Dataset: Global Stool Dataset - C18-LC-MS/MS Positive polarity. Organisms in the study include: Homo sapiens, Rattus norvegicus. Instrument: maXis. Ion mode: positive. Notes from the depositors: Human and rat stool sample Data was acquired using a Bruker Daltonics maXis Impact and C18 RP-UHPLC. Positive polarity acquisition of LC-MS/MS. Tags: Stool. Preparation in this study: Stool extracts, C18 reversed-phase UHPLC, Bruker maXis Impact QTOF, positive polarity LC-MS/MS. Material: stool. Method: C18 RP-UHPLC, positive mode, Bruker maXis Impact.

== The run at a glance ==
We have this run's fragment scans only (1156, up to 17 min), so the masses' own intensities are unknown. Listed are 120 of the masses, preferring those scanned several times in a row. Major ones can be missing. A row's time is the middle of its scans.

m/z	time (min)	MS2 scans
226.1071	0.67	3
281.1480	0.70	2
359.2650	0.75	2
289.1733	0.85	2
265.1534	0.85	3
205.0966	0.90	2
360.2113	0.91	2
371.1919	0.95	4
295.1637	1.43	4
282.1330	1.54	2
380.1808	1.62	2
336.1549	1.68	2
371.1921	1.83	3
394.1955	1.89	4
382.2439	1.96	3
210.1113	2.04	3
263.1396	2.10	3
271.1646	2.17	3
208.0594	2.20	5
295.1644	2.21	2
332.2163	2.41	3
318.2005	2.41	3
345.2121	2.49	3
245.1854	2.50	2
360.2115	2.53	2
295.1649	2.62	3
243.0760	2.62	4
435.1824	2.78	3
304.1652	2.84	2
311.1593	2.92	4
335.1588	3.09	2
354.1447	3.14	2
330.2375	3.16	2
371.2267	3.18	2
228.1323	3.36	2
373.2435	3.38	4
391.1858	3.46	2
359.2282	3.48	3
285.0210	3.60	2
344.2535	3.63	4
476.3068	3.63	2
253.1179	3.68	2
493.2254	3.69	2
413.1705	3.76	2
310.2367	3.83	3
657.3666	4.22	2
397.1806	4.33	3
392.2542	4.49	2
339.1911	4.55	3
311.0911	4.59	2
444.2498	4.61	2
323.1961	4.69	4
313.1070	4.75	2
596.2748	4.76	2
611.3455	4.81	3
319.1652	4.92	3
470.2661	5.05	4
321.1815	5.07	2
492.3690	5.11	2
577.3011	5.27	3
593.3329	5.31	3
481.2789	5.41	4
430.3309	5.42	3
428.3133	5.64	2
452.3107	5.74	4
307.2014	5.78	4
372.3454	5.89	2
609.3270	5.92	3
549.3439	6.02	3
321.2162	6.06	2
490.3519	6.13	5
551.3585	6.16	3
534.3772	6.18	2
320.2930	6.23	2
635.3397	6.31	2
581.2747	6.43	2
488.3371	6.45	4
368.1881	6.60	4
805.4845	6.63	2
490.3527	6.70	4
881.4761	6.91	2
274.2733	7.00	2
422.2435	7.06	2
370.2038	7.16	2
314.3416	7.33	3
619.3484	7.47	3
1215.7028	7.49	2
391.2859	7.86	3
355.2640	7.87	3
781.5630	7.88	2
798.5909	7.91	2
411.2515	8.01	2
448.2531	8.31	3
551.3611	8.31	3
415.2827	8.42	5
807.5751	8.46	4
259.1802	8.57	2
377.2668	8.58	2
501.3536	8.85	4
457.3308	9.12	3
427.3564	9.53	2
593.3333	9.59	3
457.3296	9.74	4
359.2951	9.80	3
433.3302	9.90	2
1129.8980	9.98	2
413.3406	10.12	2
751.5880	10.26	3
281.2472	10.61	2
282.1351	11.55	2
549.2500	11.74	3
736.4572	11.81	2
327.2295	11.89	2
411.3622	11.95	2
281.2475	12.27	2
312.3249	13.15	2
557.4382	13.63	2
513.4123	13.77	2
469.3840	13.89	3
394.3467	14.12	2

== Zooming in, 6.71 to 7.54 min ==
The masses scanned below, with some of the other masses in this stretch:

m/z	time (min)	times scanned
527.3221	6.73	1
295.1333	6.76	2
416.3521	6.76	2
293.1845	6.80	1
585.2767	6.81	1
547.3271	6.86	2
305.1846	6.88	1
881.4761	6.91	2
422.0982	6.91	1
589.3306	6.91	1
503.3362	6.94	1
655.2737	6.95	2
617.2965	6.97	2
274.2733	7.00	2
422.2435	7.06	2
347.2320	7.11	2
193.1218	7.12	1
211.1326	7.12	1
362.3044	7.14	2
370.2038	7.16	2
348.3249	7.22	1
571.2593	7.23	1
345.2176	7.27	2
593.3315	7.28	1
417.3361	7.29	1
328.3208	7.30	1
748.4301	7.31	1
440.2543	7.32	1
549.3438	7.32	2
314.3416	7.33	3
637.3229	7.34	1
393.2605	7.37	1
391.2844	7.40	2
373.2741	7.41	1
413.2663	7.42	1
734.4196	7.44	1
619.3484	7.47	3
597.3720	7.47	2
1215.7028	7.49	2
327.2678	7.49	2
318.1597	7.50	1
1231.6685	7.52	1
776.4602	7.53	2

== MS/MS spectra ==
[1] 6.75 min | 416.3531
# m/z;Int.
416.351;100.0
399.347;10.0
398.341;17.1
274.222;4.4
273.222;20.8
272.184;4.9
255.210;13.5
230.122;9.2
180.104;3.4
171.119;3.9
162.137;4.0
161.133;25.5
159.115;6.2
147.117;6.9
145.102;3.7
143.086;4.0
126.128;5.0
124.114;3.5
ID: [M+H]+ of C27H45NO2; best candidate, uncertain: Tomatidine, CC1CCC2(NC1)OC1CC3C4CCC5CC(O)CCC5(C)C4CCC3(C)C1C2C. (p = 0.58). Class: Steroids and steroid derivatives.
Peak formulas, by exact mass: m/z 126.128 C8H16N+ | m/z 145.102 C11H13+ | m/z 147.117 C11H15+ | m/z 161.133 C12H17+ | m/z 255.210 C19H27+ (loss of C8H19NO2) | m/z 273.222 C19H29O+ (loss of C8H17NO) | m/z 398.341 C27H44NO+ (loss of H2O) | m/z 416.351 C27H46NO2+ (precursor)
Chance of each structure for C27H45NO2 [M+H]+: Tomatidine, CC1CCC2(NC1)OC1CC3C4CCC5CC(O)CCC5(C)C4CCC3(C)C1C2C 58% | C=C(CN)CCC1OC2CC3C4CCC5CC(O)CCC5(C)C4CCC3(C)C2C1C 6% | Teinemine, CC1CCC(C(C)C2C(O)CC3C4CC=C5CC(O)CCC5(C)C4CCC32C)NC1 5% | none of these 31%

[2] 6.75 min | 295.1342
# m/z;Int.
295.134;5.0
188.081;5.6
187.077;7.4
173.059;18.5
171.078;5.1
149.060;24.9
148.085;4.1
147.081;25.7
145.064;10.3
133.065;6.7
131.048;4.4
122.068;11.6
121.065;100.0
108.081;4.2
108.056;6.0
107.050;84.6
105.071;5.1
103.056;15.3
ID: C19H19O3+; most likely C19H18O3 as [M+H]+. No structure assigned. (p = 0.72).
Peak formulas, by exact mass: m/z 105.071 C8H9+ (loss of C11H10O3) | m/z 107.050 C7H7O+ (loss of C12H12O2) | m/z 121.065 C8H9O+ (loss of C11H10O2) | m/z 131.048 C9H7O+ (loss of C10H12O2) | m/z 133.065 C9H9O+ (loss of C10H10O2) | m/z 145.064 C10H9O+ (loss of C9H10O2) | m/z 147.081 C10H11O+ (loss of C9H8O2) | m/z 149.060 C9H9O2+ (loss of C10H10O) | m/z 173.059 C11H9O2+ (loss of C8H10O) | m/z 295.134 C19H19O3+ (precursor)

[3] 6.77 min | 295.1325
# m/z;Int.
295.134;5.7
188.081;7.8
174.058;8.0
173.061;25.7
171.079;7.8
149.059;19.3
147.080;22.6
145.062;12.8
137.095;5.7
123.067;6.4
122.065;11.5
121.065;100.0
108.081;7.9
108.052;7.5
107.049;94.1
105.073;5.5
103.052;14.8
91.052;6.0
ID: By mass alone: 121.065 C8H9O+, 108.081 C7H10N+.

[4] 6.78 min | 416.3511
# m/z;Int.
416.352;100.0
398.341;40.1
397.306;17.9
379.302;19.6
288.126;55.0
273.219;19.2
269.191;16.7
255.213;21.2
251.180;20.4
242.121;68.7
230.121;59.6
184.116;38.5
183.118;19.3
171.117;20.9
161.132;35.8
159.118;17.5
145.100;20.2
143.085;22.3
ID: Best ion formula, uncertain: C27H46NO2+. Much of the strong signal is not assigned to this ion.

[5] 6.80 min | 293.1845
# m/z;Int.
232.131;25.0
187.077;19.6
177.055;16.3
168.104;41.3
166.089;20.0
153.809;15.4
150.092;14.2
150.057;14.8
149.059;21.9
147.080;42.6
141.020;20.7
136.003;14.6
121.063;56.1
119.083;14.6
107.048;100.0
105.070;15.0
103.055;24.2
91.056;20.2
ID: By mass alone: 150.092 C9H12NO+, 105.070 C8H9+. Ranked ion formulas (unconfirmed): C16H25N2O3+ 0.19.

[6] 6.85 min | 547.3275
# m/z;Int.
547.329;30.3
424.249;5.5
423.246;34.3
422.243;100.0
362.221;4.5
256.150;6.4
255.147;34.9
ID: C32H43N4O4+; most likely C32H42N4O4 as [M+H]+. No structure assigned. (p = 0.80). Class: Tetrapyrroles and derivatives.
Peak formulas, by exact mass: m/z 255.147 C16H19N2O+ | m/z 362.221 C23H28N3O+ (loss of C9H15NO3) | m/z 422.243 C25H32N3O3+ (loss of C7H11NO) | m/z 547.329 C32H43N4O4+ (precursor)

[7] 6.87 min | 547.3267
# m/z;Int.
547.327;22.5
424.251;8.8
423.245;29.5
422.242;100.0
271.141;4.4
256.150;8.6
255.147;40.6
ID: C32H43N4O4+; most likely C32H42N4O4 as [M+H]+. No structure assigned. (p = 0.80). Class: Tetrapyrroles and derivatives.
Peak formulas, by exact mass: m/z 255.147 C16H19N2O+ | m/z 422.242 C25H32N3O3+ (loss of C7H11NO) | m/z 547.327 C32H43N4O4+ (precursor)

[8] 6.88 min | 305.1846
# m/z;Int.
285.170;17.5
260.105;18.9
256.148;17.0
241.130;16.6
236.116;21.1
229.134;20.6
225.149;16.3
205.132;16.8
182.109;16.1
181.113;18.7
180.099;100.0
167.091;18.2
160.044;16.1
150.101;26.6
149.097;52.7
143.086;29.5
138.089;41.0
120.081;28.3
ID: By mass alone: 120.081 C8H10N+.

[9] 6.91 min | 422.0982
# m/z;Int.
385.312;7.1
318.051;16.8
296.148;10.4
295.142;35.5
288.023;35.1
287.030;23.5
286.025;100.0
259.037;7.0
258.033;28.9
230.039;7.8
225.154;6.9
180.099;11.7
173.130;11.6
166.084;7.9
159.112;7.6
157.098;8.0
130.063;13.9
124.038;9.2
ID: [M+H]+ of C20H20ClNO7, probably O-Des[2-aminoethyl]-O-carboxymethyl dehydroamlodipine, CCOC(=O)c1c(COCC(=O)O)nc(C)c(C(=O)OC)c1-c1ccccc1Cl. (p = 0.83). Class: Benzene and substituted derivatives.
Peak formulas, by exact mass: m/z 124.038 C6H6NO2+ | m/z 258.033 C14H9ClNO2+ (loss of C6H12O5) | m/z 286.025 C15H9ClNO3+ (loss of C5H12O4) | m/z 318.051 C16H13ClNO4+ (loss of C4H8O3)
Chance of each structure for C20H20ClNO7 [M+H]+: O-Des[2-aminoethyl]-O-carboxymethyl dehydroamlodipine, CCOC(=O)c1c(COCC(=O)O)nc(C)c(C(=O)OC)c1-c1ccccc1Cl 83% | none of these 17%

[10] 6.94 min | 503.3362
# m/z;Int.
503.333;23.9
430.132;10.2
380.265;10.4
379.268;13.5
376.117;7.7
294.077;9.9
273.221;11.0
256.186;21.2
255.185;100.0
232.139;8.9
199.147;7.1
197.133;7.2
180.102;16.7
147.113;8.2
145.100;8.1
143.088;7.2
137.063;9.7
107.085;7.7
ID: By mass alone: 107.085 C8H11+.

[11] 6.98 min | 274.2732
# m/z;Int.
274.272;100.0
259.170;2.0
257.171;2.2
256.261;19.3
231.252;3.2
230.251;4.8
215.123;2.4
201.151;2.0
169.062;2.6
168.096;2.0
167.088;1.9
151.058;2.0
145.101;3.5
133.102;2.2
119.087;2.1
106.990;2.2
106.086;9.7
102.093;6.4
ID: C16H36NO2+; most likely C16H35NO2 as [M+H]+. No structure assigned.

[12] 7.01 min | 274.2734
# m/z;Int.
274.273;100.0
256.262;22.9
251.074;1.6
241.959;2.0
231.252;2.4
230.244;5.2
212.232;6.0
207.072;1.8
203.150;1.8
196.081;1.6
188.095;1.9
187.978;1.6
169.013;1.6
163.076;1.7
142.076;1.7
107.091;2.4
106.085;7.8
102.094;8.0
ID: C16H36NO2+; most likely C16H35NO2 as [M+H]+. No structure assigned. (p = 0.88).
Peak formulas, by exact mass: m/z 106.085 C4H12NO2+ (loss of C12H24) | m/z 256.262 C16H34NO+ (loss of H2O) | m/z 274.273 C16H36NO2+ (precursor)
Chance of each structure: Lauryldiethanolamine, CCCCCCCCCCCCN(CCO)CCO as [M+H]+ 11% | Palmitic acid, CCCCCCCCCCCCCCCC(=O)O as [M+NH4]+ 7% | none of these 82%

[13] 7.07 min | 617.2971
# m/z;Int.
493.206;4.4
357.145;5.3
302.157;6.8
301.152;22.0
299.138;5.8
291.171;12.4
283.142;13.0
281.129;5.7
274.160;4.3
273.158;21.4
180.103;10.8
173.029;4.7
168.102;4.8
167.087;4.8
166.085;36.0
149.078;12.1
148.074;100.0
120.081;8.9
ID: C34H41N4O7+; most likely C34H40N4O7 as [M+H]+. No structure assigned. (p = 0.85). Class: Tetrapyrroles and derivatives. This scan alone may not settle the call.
Peak formulas, by exact mass: m/z 120.081 C8H10N+ | m/z 148.074 C9H10NO+ | m/z 166.085 C9H12NO2+ | m/z 168.102 C9H14NO2+ | m/z 173.029 C4H5N4O4+ | m/z 273.158 C16H21N2O2+ | m/z 281.129 C17H17N2O2+ | m/z 283.142 C17H19N2O2+ | m/z 291.171 C16H23N2O3+ | m/z 299.138 C17H19N2O3+ | m/z 493.206 C26H29N4O6+ (loss of C8H12O)
Chance of each structure for C34H40N4O7 [M+H]+: CCC1=C(C)C(Cc2[nH]c(C3c4[nH]c(Cc5[nH]c(C=O)c(C)c5CC)c(C)c4C(=O)C3C(=O)O)c(CCC(=O)O)c2C)NC1=O (in silico) 13% | none of these 87%

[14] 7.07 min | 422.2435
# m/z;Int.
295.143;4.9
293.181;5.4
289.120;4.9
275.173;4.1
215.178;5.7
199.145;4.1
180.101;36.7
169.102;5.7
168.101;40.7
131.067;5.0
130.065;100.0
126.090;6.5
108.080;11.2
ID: C25H32N3O3+; most likely C25H31N3O3 as [M+H]+. No structure assigned. (p = 0.87).
Peak formulas, by exact mass: m/z 108.080 C7H10N+ | m/z 126.090 C7H12NO+ | m/z 130.065 C9H8N+ | m/z 168.101 C9H14NO2+ | m/z 180.101 C10H14NO2+ | m/z 199.145 C10H19N2O2+ | m/z 215.178 C16H23+ | m/z 275.173 C16H23N2O2+ (loss of C9H9NO) | m/z 295.143 C18H19N2O2+ (loss of C7H13NO)

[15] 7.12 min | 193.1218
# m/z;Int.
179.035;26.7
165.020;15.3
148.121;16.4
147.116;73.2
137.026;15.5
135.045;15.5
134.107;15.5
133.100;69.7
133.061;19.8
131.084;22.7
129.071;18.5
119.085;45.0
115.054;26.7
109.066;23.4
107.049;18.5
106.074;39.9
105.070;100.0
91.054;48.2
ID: C12H17O2+; most likely C12H16O2 as [M+H]+. No structure assigned. (p = 0.73).
Peak formulas, by exact mass: m/z 91.054 C7H7+ (loss of C5H10O2) | m/z 105.070 C8H9+ (loss of C4H8O2) | m/z 107.049 C7H7O+ (loss of C5H10O) | m/z 115.054 C9H7+ | m/z 119.085 C9H11+ (loss of C3H6O2) | m/z 131.084 C10H11+ (loss of C2H6O2) | m/z 133.100 C10H13+ (loss of C2H4O2) | m/z 135.045 C8H7O2+ (loss of C4H10) | m/z 147.116 C11H15+ (loss of CH2O2)
Chance of each structure for C12H16O2 [M+H]+: Senkyunolide A, CCCCC1OC(=O)C2=C1CCC=C2 15% | ibufenac, CC(C)Cc1ccc(CC(=O)O)cc1 7% | none of these 78%

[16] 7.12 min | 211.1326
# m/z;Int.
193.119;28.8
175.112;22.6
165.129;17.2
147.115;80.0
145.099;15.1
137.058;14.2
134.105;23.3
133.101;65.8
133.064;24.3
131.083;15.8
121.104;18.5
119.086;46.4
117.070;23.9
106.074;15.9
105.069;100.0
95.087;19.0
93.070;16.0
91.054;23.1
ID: C12H19O3+; most likely C12H18O3 as [M+H]+. No structure assigned. (p = 0.71).
Peak formulas, by exact mass: m/z 91.054 C7H7+ (loss of C5H12O3) | m/z 93.070 C7H9+ (loss of C5H10O3) | m/z 105.069 C8H9+ (loss of C4H10O3) | m/z 117.070 C9H9+ | m/z 119.086 C9H11+ (loss of C3H8O3) | m/z 133.064 C9H9O+ | m/z 133.101 C10H13+ (loss of C2H6O3) | m/z 147.115 C11H15+ (loss of CH2O2 + H2O) | m/z 175.112 C12H15O+ (loss of 2 H2O)
Chance of each structure for C12H18O3 [M+H]+: Jasmonic acid, CCC=CCC1C(=O)CCC1CC(=O)O 16% | none of these 84%

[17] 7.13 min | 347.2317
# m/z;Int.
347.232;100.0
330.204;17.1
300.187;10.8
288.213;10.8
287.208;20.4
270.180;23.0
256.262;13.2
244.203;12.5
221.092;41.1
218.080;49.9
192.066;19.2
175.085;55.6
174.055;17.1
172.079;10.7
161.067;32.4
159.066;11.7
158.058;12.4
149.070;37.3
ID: C20H31N2O3+; most likely C20H30N2O3 as [M+H]+. No structure assigned. (p = 0.86).
Peak formulas, by exact mass: m/z 149.070 C8H9N2O+ (loss of C12H22O2) | m/z 174.055 C10H8NO2+ (loss of C10H23NO) | m/z 175.085 C10H11N2O+ (loss of C10H20O2) | m/z 192.066 C10H10NO3+ (loss of C10H21N) | m/z 218.080 C12H12NO3+ (loss of C8H19N) | m/z 221.092 C11H13N2O3+ (loss of C9H18) | m/z 330.204 C20H28NO3+ (loss of NH3) | m/z 347.232 C20H31N2O3+ (precursor)

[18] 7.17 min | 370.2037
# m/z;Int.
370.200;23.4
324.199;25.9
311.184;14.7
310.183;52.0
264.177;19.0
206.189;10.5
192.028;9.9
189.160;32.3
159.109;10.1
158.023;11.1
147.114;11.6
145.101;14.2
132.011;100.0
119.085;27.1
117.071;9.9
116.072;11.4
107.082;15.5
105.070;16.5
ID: Best ion formula, uncertain: C19H32NO4S+. (p = 0.62).
Peak formulas, by exact mass: m/z 105.070 C8H9+ | m/z 119.085 C9H11+ | m/z 132.011 C4H6NO2S+ | m/z 145.101 C11H13+ | m/z 206.189 C14H24N+ (loss of C5H8O4S) | m/z 264.177 C16H26NS+ (loss of C3H6O4) | m/z 310.183 C17H28NO2S+ (loss of C2H4O2) | m/z 324.199 C18H30NO2S+ (loss of CH2O2) | m/z 370.200 C19H32NO4S+ (precursor)

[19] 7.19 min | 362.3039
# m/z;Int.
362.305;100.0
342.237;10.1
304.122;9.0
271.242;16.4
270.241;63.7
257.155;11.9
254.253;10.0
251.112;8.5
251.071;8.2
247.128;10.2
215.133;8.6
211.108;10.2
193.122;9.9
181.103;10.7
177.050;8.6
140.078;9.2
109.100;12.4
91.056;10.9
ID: Best ion formula, uncertain: C23H40NO2+.

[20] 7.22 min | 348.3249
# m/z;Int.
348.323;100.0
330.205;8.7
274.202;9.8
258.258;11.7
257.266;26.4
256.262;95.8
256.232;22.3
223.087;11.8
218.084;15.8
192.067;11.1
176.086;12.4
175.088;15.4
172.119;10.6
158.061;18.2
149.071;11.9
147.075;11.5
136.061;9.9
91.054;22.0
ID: Best ion formula, uncertain: C23H42NO+.

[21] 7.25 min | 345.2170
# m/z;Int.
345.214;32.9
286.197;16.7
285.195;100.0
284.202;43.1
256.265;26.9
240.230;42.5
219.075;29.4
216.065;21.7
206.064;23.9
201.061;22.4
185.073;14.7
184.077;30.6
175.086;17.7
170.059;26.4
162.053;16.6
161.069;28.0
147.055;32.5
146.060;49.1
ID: Precursor loses C2H4O2 to 285.195. Ranked ion formulas (unconfirmed): C20H29N2O3+ 0.33.

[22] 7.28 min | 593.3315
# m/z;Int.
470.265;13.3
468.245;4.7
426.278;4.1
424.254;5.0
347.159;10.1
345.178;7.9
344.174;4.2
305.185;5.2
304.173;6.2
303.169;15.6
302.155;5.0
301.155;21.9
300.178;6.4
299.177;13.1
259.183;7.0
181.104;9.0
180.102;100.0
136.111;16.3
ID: [M+H]+ of C33H44N4O6; best candidate, uncertain: Urobilinogen, CCC1=C(C)C(Cc2[nH]c(Cc3[nH]c(CC4NC(=O)C(C)=C4CC)c(C)c3CCC(=O)O)c(CCC(=O)O)c2C)NC1=O. (p = 0.53). Class: Tetrapyrroles and derivatives.
Peak formulas, by exact mass: m/z 136.111 C9H14N+ | m/z 180.102 C10H14NO2+ | m/z 301.155 C17H21N2O3+ | m/z 302.155 C21H20NO+ | m/z 303.169 C17H23N2O3+ | m/z 305.185 C17H25N2O3+ | m/z 344.174 C22H22N3O+ | m/z 347.159 C18H23N2O5+ | m/z 426.278 C30H36NO+ (loss of C3H9N3O5) | m/z 468.245 C26H34N3O5+ (loss of C7H11NO)
Chance of each structure for C33H44N4O6 [M+H]+: Urobilinogen, CCC1=C(C)C(Cc2[nH]c(Cc3[nH]c(CC4NC(=O)C(C)=C4CC)c(C)c3CCC(=O)O)c(CCC(=O)O)c2C)NC1=O 53% | none of these 47%

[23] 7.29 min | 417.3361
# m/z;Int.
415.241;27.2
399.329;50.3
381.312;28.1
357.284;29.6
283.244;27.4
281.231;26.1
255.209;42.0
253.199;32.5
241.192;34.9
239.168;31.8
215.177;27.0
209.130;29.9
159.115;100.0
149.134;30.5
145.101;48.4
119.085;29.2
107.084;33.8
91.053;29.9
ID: Ion formula C27H45O3+; adduct and structure open. Much of the strong signal is not assigned to this ion.

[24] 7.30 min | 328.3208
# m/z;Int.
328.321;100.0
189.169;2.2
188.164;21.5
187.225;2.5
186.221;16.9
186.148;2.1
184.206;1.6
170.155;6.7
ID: C20H42NO2+; most likely C20H42NO2 as [M]+. No structure assigned. (p = 0.88).
Peak formulas, by exact mass: m/z 170.155 C10H20NO+ (loss of C10H22O) | m/z 184.206 C12H26N+ (loss of C8H16O2) | m/z 186.148 C10H20NO2+ (loss of C10H22) | m/z 186.221 C12H28N+ (loss of C8H14O2) | m/z 188.164 C10H22NO2+ (loss of C10H20) | m/z 328.321 C20H42NO2+ (precursor)
Chance of each structure for C20H41NO2 [M]+: 8-[decyl(dimethyl)azaniumyl]octanoate, CCCCCCCCCC[N+](C)(C)CCCCCCCC(=O)[O-] 18% | none of these 82%

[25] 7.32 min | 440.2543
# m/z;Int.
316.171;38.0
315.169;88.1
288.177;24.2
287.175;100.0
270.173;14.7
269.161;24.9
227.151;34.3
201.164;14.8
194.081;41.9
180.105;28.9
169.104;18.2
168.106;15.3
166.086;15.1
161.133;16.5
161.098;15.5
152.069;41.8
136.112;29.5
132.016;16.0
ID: By mass alone: 161.133 C12H17+, 136.112 C9H14N+.

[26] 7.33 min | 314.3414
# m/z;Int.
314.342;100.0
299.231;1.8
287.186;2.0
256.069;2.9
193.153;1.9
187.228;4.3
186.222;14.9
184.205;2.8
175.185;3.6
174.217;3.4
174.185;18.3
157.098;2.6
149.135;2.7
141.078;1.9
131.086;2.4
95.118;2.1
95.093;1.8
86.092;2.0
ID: Best ion formula, uncertain: C20H44NO+. (p = 0.83).
Peak formulas, by exact mass: m/z 174.185 C10H24NO+ (loss of C10H20) | m/z 184.205 C12H26N+ (loss of C8H18O) | m/z 186.222 C12H28N+ (loss of C8H16O) | m/z 314.342 C20H44NO+ (precursor)

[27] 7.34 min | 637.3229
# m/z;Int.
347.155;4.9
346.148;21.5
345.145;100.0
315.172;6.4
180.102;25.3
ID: Best ion formula, uncertain: C34H45N4O8+. (p = 0.64).
Peak formulas, by exact mass: m/z 180.102 C10H14NO2+

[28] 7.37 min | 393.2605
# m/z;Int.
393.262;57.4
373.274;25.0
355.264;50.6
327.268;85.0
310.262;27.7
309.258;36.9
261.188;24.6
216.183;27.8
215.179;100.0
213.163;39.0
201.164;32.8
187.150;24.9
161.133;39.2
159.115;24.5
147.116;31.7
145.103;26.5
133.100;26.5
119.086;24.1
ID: Best ion formula, uncertain: C21H38NaO5+. (p = 0.50).
Peak formulas, by exact mass: m/z 119.086 C9H11+ | m/z 133.100 C10H13+ | m/z 147.116 C11H15+ | m/z 159.115 C12H15+ | m/z 161.133 C12H17+ | m/z 201.164 C15H21+ | m/z 213.163 C16H21+ | m/z 215.179 C16H23+ | m/z 393.262 C21H38NaO5+ (precursor)

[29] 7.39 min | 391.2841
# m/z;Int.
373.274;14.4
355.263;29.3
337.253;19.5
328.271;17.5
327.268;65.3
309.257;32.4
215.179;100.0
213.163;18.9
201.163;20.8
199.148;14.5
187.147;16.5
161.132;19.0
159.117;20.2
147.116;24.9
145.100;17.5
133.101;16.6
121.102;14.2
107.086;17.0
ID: Neutral formula C24H38O4 ([M+H]+); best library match 12-Ketolithocholic acid, SMILES CC(CCC(=O)O)C1CCC2C3CCC4CC(O)CCC4(C)C3CC(=O)C12C. Compound class: Lipids and lipid-like molecules > Steroids and steroid derivatives.
Peak formulas, by exact mass: m/z 107.086 C8H11+ | m/z 121.102 C9H13+ | m/z 133.101 C10H13+ | m/z 145.100 C11H13+ | m/z 147.116 C11H15+ | m/z 159.117 C12H15+ | m/z 161.132 C12H17+ | m/z 187.147 C14H19+ | m/z 199.148 C15H19+ (loss of C9H20O4) | m/z 201.163 C15H21+ (loss of C9H18O4) | m/z 213.163 C16H21+ (loss of C8H18O4) | m/z 215.179 C16H23+ (loss of C8H16O4) | m/z 309.257 C23H33+ | m/z 327.268 C23H35O+ (loss of CH2O2 + H2O) | m/z 337.253 C24H33O+ (loss of 3 H2O) | m/z 355.263 C24H35O2+ (loss of 2 H2O) | m/z 373.274 C24H37O3+ (loss of H2O)

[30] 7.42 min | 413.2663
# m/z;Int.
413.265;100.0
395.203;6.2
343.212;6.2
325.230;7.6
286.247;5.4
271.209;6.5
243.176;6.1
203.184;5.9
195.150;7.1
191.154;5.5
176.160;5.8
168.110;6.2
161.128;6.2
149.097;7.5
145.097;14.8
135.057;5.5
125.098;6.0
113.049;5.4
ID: Elutes with scan 29, and together they fit one molecule, C24H38O4, as [M+H]+ there and [M+Na]+ here. So this ion is probably C24H38NaO4+.

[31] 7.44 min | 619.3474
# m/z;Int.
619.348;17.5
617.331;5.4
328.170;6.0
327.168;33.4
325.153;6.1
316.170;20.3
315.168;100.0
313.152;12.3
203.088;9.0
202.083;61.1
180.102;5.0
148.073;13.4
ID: [M+Na]+ of C33H48N4O6, probably Stercobilinogen, CCC1C(=O)NC(Cc2[nH]c(Cc3[nH]c(CC4NC(=O)C(C)C4CC)c(C)c3CCC(=O)O)c(CCC(=O)O)c2C)C1C. (p = 0.76).
Peak formulas, by exact mass: m/z 148.073 C7H11NNaO+ | m/z 180.102 C10H14NO2+ | m/z 202.083 C10H13NNaO2+ | m/z 619.348 C33H48N4NaO6+ (precursor)
Chance of each structure for C33H48N4O6 [M+Na]+: Stercobilinogen, CCC1C(=O)NC(Cc2[nH]c(Cc3[nH]c(CC4NC(=O)C(C)C4CC)c(C)c3CCC(=O)O)c(CCC(=O)O)c2C)C1C 76% | none of these 24%

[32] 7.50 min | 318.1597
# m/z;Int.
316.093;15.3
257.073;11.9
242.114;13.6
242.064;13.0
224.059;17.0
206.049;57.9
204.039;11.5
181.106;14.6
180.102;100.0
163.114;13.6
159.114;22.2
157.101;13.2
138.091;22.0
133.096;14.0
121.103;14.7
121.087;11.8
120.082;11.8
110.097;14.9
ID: By mass alone: 157.101 C12H13+, 133.096 C5H13N2O2+, 110.097 C7H12N+.

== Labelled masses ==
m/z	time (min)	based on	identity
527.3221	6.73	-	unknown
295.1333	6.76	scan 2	probably C19H18O3 [M+H]+
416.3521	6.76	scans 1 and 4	tentatively Tomatidine, C27H45NO2 [M+H]+
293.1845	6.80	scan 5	unknown
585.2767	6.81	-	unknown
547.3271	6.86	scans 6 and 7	probably C32H42N4O4 [M+H]+
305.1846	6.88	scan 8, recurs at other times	unknown (perhaps background, or a peak's tail)
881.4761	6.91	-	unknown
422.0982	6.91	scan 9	likely O-Des[2-aminoethyl]-O-carboxymethyl dehydroamlodipine, C20H20ClNO7 [M+H]+
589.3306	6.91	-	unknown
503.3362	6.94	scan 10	unknown
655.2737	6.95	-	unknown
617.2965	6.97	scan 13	probably C34H40N4O7 [M+H]+
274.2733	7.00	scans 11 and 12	probably C16H35NO2 [M+H]+
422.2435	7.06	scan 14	probably C25H31N3O3 [M+H]+
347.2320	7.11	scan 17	probably C20H30N2O3 [M+H]+
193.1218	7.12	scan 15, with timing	probably [M+H-H2O]+ of the molecule that gives 211.1326 (C12H18O3)
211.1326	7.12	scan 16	probably C12H18O3 [M+H]+
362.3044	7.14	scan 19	tentatively C23H40NO2+
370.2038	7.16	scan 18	tentatively C19H32NO4S+
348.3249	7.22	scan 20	tentatively C23H42NO+
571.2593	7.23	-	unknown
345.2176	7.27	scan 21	unknown
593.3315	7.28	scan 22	tentatively Urobilinogen, C33H44N4O6 [M+H]+
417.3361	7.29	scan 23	probably C27H45O3+ (the spectrum may be mixed)
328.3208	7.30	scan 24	probably C20H42NO2 [M]+
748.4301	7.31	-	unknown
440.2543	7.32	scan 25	unknown
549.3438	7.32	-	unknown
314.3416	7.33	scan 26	tentatively C20H44NO+
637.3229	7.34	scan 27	tentatively C34H45N4O8+
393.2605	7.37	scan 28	tentatively C21H38NaO5+
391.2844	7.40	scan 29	putatively 12-Ketolithocholic acid, C24H38O4 [M+H]+
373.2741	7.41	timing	probably [M+H-H2O]+ of the molecule that gives 391.2844 (putatively 12-Ketolithocholic acid)
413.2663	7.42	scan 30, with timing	probably [M+Na]+ of the molecule that gives 391.2844 (putatively 12-Ketolithocholic acid)
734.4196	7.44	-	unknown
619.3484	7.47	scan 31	likely Stercobilinogen, C33H48N4O6 [M+Na]+
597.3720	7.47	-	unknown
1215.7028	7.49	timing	probably [2M+Na]+ of the molecule that gives 619.3484 (likely Stercobilinogen)
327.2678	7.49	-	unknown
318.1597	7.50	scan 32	unknown
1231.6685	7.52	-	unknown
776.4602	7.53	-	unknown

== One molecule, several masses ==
- At 7.12 min, 2 masses probably come from one molecule, C12H18O3: 211.1326 [M+H]+ and 193.1218 [M+H-H2O]+.
- At 7.40 min, 3 masses probably come from one molecule, putatively 12-Ketolithocholic acid (C24H38O4): 391.2844 [M+H]+, 413.2663 [M+Na]+ and 373.2741 [M+H-H2O]+.
- At 7.47 min, 2 masses probably come from one molecule, likely Stercobilinogen (C33H48N4O6): 619.3484 [M+Na]+ and 1215.7028 [2M+Na]+.